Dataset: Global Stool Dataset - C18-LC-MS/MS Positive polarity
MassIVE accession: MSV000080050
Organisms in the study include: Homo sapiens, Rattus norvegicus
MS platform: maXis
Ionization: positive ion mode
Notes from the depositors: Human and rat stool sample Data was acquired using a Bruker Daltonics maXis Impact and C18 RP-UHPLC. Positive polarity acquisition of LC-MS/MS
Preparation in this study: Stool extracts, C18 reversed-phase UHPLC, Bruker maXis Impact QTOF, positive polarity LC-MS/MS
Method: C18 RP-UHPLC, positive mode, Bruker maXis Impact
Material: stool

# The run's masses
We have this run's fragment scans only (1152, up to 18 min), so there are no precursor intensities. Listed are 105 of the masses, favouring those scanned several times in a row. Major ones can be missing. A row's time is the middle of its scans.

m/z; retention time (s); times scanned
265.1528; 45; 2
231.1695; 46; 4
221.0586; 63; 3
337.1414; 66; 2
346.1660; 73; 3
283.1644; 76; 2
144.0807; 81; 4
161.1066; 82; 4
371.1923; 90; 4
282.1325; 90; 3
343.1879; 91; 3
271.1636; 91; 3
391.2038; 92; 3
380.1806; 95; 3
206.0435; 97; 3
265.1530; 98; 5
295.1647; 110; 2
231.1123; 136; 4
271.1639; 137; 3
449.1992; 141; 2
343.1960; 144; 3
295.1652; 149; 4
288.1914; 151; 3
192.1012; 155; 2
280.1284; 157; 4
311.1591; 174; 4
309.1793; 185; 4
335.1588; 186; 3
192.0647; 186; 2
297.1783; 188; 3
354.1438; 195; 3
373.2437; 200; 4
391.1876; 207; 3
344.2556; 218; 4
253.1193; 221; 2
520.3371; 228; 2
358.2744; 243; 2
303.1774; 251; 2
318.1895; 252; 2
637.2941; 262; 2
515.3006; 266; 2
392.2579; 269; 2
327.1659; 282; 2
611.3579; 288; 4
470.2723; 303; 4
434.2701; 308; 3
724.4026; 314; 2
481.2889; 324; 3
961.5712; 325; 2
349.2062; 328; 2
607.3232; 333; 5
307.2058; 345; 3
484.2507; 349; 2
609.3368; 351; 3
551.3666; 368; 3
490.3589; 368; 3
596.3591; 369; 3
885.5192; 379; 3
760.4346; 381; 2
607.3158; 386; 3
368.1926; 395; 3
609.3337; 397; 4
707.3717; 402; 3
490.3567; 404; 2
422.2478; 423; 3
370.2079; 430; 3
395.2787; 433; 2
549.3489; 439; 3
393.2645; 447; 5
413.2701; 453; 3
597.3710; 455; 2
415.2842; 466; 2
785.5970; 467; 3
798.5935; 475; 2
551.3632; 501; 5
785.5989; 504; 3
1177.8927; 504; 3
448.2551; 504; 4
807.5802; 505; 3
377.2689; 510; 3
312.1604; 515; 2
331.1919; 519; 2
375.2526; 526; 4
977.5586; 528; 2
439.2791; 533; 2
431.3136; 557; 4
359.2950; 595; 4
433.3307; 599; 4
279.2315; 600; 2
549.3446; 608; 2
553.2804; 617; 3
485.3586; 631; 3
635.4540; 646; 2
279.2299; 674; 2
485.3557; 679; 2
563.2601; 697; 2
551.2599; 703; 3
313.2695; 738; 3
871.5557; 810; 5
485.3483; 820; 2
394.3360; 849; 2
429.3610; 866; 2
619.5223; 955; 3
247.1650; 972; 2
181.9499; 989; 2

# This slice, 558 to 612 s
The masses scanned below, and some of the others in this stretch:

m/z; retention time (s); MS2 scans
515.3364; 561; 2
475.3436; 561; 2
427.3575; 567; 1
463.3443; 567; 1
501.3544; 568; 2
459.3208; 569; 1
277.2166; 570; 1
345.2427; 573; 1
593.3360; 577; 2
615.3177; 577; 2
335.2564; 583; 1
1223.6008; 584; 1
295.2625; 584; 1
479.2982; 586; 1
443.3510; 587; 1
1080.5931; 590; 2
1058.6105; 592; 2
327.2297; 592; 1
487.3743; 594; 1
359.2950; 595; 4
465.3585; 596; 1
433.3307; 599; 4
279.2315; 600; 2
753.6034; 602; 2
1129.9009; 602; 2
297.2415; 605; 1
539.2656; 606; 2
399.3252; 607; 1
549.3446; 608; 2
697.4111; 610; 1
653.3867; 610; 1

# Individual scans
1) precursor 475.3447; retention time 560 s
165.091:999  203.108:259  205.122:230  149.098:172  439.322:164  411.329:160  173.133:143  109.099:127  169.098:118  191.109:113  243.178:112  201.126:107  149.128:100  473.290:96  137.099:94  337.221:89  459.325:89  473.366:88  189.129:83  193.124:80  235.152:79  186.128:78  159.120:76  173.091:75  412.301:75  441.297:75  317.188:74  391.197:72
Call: Ion formula probably C29H47O5+. Confidence 0.77.
Assigned peaks: 165.091 C10H13O2+ | 173.133 C13H17+ | 189.129 C13H17O+ | 191.109 C12H15O2+ | 193.124 C12H17O2+ | 201.126 C14H17O+ | 203.108 C13H15O2+ | 205.122 C13H17O2+ | 411.329 C28H43O2+ (loss of CH2O2 + H2O) | 439.322 C29H43O3+ (loss of 2 H2O)

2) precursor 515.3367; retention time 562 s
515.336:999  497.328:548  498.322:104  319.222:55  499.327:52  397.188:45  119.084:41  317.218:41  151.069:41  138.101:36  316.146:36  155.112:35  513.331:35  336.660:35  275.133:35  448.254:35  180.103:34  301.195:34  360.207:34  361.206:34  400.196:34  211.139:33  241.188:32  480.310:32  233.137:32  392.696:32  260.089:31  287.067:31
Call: Ion formula probably C29H48NaO6+. A better scan would help confirm this. Confidence 0.78.
Assigned peaks: 497.328 C29H46NaO5+ (loss of H2O)

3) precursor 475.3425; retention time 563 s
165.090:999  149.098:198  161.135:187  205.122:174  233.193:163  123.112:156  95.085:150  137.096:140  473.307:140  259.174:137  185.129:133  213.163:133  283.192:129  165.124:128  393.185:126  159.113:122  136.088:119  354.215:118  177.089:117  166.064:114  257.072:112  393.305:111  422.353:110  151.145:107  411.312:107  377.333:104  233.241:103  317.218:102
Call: Ion formula probably C29H47O5+. A better scan would help confirm this.

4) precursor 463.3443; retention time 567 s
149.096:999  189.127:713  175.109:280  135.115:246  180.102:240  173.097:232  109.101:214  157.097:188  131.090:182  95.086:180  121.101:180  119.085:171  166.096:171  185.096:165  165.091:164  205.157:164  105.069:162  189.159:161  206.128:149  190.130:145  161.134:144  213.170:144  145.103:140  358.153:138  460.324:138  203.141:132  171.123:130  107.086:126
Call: Ion formula probably C28H47O5+. Confidence 0.66.
Assigned peaks: 95.086 C7H11+ | 105.069 C8H9+ | 107.086 C8H11+ | 109.101 C8H13+ | 119.085 C9H11+ | 121.101 C9H13+ | 145.103 C11H13+ | 149.096 C10H13O+ | 161.134 C12H17+ | 165.091 C10H13O2+ | 173.097 C12H13O+ | 185.096 C13H13O+ | 189.127 C13H17O+

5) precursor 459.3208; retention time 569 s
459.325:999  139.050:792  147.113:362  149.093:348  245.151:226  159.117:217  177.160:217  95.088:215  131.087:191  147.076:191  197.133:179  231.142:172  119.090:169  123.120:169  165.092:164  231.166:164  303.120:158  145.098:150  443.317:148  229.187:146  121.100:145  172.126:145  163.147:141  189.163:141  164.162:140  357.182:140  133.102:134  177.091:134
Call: Ion formula probably C27H43N2O4+. A better scan would help confirm this. Confidence 0.80.
Candidates for C27H42N2O4 [M+H]+, with the chance of each: COCC12CCC(C)(O)CC1CCC1C3CCC(C(=O)Cn4cc(OC)cn4)C3(C)CCC12 (0.11) | COCC1(O)CCC2(C)C(CCC3C2CCC2(C)C(C(=O)Cn4cc(OC)cn4)CCC32)C1 (0.07) | none of these (0.82)
Assigned peaks: 121.100 C9H13+ | 131.087 C10H11+ | 133.102 C10H13+ | 139.050 C6H7N2O2+ | 145.098 C6H13N2O2+ | 147.076 C5H11N2O3+ | 147.113 C6H15N2O2+ | 149.093 C5H13N2O3+ | 159.117 C12H15+ | 163.147 C12H19+ | 165.092 C10H13O2+ | 177.091 C11H13O2+ | 177.160 C8H21N2O2+ | 189.163 C14H21+ | 197.133 C15H17+ | 245.151 C11H21N2O4+ | 459.325 C27H43N2O4+ precursor

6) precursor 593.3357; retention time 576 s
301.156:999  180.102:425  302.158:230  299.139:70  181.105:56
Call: Ion formula C33H45N4O6+; adduct and structure open. A better scan would help confirm this. Confidence 0.97.
Assigned peaks: 180.102 C10H14NO2+ | 299.139 C17H19N2O3+ | 301.156 C17H21N2O3+

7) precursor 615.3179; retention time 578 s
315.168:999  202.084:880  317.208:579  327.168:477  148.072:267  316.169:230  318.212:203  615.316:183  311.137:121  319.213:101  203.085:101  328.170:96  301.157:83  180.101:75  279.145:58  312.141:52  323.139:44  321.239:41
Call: Likely formula C33H44N4O6 ([M+Na]+, ion C33H44N4NaO6+). Confidence 0.90. Likely class: Tetrapyrroles and derivatives. This ion alone may not settle the call.
Assigned peaks: 148.072 C4H10N3O3+ | 180.101 C8H15NNaO2+ | 615.316 C33H44N4NaO6+ precursor

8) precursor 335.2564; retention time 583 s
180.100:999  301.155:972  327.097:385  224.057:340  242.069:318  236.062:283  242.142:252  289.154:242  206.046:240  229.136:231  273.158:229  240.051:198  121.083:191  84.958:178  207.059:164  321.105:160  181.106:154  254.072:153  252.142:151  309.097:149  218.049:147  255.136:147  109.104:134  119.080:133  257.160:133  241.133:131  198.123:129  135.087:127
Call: Ion formula probably C19H36NaO3+. This ion alone may not settle the call. Some main peaks are unassigned, so the spectrum may be mixed.

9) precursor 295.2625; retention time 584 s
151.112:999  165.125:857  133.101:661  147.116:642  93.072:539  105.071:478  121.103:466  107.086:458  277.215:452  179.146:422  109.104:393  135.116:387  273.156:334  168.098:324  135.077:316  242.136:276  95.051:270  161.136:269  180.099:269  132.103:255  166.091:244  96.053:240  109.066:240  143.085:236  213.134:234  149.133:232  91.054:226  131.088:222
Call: By mass alone: 149.133 C11H17+, 121.103 C9H13+, 107.086 C8H11+, 95.051 C6H7O+.

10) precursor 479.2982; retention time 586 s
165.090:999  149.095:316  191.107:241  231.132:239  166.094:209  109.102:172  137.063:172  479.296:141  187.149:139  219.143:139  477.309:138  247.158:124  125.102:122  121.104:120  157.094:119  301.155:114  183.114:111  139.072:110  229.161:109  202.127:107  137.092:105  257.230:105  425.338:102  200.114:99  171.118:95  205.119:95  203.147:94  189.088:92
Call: By mass alone: 171.118 C13H15+, 109.102 C8H13+.

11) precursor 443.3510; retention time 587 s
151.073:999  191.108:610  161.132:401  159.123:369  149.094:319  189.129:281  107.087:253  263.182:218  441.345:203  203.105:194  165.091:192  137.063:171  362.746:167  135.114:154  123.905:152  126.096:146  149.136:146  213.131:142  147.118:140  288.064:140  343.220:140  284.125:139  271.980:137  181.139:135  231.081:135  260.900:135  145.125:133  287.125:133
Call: By mass alone: 159.123 C6H15N4O+, 147.118 C11H15+, 107.087 C8H11+.

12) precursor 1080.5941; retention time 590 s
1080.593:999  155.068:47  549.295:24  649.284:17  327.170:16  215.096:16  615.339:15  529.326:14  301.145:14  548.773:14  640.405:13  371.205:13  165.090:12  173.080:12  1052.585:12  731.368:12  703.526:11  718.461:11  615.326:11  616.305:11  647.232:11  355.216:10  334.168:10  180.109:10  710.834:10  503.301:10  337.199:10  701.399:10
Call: Likely formula C56H83N9O9S ([M+Na]+, ion C56H83N9NaO9S+). This ion alone may not settle the call. Confidence 0.82.

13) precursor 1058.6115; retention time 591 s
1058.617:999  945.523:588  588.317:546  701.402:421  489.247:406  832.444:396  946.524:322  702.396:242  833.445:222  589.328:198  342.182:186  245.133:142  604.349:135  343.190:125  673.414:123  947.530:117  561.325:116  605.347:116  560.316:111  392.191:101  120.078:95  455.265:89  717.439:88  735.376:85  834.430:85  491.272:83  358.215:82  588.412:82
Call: Comes out with scan 12, and the two masses fit one molecule, C56H83N9O9S, as [M+Na]+ there and [M+H]+ here. That would make the ion C56H84N9O9S+.
Candidates for C56H83N9O9S [M+H]+, with the chance of each: Cyclolinopeptide B, CCC(C)C1NC(=O)C(C(C)C)NC(=O)C(Cc2ccccc2)NC(=O)C(Cc2ccccc2)NC(=O)C2CCCN2C(=O)C2CCCN2C(=O)C(C(C)CC)NC(=O)C(CC(C)C)NC(=O)C(CCSC)NC1=O (0.47) | CCC(C)C1NC(=O)C(CCSC)NC(=O)C(C(C)CC)NC(=O)C(C(C)C)NC(=O)C(Cc2ccccc2)NC(=O)C(Cc2ccccc2)NC(=O)C2CCCN2C(=O)C2CCCN2C(=O)C(C(C)CC)NC1=O (0.13) | none of these (0.40)
Assigned peaks: 120.078 C3H10N3O2+ | 1058.617 C56H84N9O9S+ precursor

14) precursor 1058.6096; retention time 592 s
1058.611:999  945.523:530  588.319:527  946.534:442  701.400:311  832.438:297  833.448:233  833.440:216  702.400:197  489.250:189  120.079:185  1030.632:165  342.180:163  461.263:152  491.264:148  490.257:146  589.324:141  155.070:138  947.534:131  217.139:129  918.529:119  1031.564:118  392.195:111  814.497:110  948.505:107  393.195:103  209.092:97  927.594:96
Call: Comes out with scan 12, and the two masses fit one molecule, C56H83N9O9S, as [M+Na]+ there and [M+H]+ here. So this ion is probably C56H84N9O9S+.
Candidates for C56H83N9O9S [M+H]+, with the chance of each: Cyclolinopeptide B, CCC(C)C1NC(=O)C(C(C)C)NC(=O)C(Cc2ccccc2)NC(=O)C(Cc2ccccc2)NC(=O)C2CCCN2C(=O)C2CCCN2C(=O)C(C(C)CC)NC(=O)C(CC(C)C)NC(=O)C(CCSC)NC1=O (0.47) | CCC(C)C1NC(=O)C(CCSC)NC(=O)C(C(C)CC)NC(=O)C(C(C)C)NC(=O)C(Cc2ccccc2)NC(=O)C(Cc2ccccc2)NC(=O)C2CCCN2C(=O)C2CCCN2C(=O)C(C(C)CC)NC1=O (0.13) | none of these (0.40)
Assigned peaks: 217.139 C10H21N2OS+ | 1058.611 C56H84N9O9S+ precursor

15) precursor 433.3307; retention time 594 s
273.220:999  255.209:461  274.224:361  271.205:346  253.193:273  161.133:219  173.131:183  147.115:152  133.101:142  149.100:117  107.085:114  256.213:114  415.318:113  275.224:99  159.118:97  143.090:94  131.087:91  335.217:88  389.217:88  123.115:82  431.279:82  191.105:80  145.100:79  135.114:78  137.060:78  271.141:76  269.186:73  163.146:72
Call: Likely formula C27H44O4 ([M+H]+, ion C27H45O4+). Confidence 0.80.
Assigned peaks: 107.085 C8H11+ | 131.087 C10H11+ | 133.101 C10H13+ | 137.060 C8H9O2+ | 159.118 C12H15+ | 161.133 C12H17+ | 173.131 C13H17+ | 255.209 C19H27+ (loss of C8H18O4) | 271.205 C19H27O+ (loss of C8H18O3) | 273.220 C19H29O+ (loss of C8H16O3)

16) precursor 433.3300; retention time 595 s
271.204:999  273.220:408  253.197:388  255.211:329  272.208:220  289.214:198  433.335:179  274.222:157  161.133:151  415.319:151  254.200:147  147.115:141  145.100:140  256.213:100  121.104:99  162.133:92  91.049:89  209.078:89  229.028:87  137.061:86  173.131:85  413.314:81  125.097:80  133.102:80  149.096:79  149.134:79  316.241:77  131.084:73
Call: Ion formula C27H45O4+; adduct and structure open. A better scan would help confirm this. Confidence 0.96.
Candidates for C27H44O4 [M+H]+, with the chance of each: Gitogenin, CC1CCC2(OC1)OC1CC3C4CCC5CC(O)C(O)CC5(C)C4CCC3(C)C1C2C (0.10) | Rockogenin, CC1CCC2(OC1)OC1CC3C4CCC5CC(O)CCC5(C)C4CC(O)C3(C)C1C2C (0.04) | Chlorogenin, CC1CCC2(OC1)OC1CC3C4CC(O)C5CC(O)CCC5(C)C4CCC3(C)C1C2C (0.03) | CC1CCC2(OC1)OC1CC3C4CC(O)C5CCC(O)CC5(C)C4CCC3(C)C1C2C (0.03) | none of these (0.80)
Assigned peaks: 125.097 C8H13O+ | 133.102 C10H13+ | 137.061 C8H9O2+ | 149.096 C10H13O+ | 149.134 C11H17+ | 161.133 C12H17+ | 255.211 C19H27+ (loss of C8H18O4) | 271.204 C19H27O+ (loss of C8H18O3) | 273.220 C19H29O+ (loss of C8H16O3) | 415.319 C27H43O3+ (loss of H2O) | 433.335 C27H45O4+ precursor

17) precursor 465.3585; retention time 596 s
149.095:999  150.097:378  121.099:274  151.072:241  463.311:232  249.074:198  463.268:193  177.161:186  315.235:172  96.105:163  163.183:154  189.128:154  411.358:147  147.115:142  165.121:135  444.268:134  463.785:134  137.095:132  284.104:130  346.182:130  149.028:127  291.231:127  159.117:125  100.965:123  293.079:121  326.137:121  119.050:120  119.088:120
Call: Ion formula probably C28H49O5+. The call may need more than this one scan. Some main peaks are unassigned, so the spectrum may be mixed.

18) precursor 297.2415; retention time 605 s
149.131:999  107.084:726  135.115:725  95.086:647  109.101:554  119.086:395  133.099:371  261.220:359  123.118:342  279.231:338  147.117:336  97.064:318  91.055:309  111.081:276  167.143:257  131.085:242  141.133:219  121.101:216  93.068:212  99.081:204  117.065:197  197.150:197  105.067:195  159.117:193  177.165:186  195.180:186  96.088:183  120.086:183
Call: Ion formula C18H33O3+; adduct and structure open.

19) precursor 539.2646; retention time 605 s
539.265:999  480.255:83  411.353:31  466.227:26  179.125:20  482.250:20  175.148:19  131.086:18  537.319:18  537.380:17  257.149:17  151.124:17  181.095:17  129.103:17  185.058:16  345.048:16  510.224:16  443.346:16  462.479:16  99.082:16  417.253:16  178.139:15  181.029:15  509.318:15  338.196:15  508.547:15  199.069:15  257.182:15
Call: By mass alone: 151.124 C9H15N2+, 99.082 C6H11O+.

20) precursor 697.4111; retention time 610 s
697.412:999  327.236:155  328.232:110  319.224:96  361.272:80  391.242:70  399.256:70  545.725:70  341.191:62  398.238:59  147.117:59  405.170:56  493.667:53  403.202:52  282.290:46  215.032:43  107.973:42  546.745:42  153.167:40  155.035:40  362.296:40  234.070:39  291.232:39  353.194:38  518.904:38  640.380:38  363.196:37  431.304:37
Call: Ion formula probably C35H62NaO12+. This ion alone may not settle the call.

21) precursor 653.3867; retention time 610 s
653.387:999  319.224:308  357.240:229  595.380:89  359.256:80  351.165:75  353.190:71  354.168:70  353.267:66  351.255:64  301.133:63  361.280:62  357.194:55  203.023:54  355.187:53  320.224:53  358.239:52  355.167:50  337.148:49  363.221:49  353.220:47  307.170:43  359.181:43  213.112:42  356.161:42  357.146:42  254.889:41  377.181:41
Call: Ion formula probably C33H58NaO11+. This ion alone may not settle the call. Confidence 0.70.
Assigned peaks: 319.224 C18H32NaO3+ | 351.255 C21H35O4+ | 353.220 C16H33O8+ | 357.194 C18H29O7+ | 357.240 C21H34NaO3+ | 363.221 C21H31O5+ | 595.380 C31H56NaO9+ (loss of C2H2O2) | 653.387 C33H58NaO11+ precursor

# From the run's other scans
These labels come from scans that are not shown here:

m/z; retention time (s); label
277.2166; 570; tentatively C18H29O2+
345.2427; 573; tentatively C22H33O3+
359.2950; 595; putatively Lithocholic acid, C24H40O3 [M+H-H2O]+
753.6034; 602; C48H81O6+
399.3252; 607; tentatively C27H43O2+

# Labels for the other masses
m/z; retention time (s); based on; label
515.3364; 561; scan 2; tentatively C29H48NaO6+
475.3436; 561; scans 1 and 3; tentatively C29H47O5+
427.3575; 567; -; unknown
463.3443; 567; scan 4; tentatively C28H47O5+
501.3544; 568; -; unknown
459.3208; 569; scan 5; tentatively C27H43N2O4+
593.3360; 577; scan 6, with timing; probably [M+H]+ of the molecule that gives 615.3177 (C33H44N4O6)
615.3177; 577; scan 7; probably C33H44N4O6 [M+Na]+
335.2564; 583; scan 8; tentatively C19H36NaO3+ (the spectrum may be mixed)
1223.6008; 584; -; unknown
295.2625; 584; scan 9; unknown
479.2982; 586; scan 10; unknown
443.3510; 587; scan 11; unknown
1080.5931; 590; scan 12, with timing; probably [M+Na]+ of the molecule that gives 1058.6105 (C56H83N9O9S)
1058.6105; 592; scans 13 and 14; probably C56H83N9O9S [M+H]+
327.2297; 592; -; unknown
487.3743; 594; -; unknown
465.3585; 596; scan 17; tentatively C28H49O5+ (the spectrum may be mixed)
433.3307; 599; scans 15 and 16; probably C27H44O4 [M+H]+
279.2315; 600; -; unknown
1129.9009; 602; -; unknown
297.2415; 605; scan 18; probably C18H33O3+
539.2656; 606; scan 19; unknown
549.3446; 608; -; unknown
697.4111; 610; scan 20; tentatively C35H62NaO12+
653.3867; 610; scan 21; tentatively C33H58NaO11+

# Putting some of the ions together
- At 577 s, 2 masses probably come from one molecule, C33H44N4O6: 615.3177 [M+Na]+ and 593.3360 [M+H]+.
- At 592 s, 2 masses probably come from one molecule, C56H83N9O9S: 1058.6105 [M+H]+ and 1080.5931 [M+Na]+.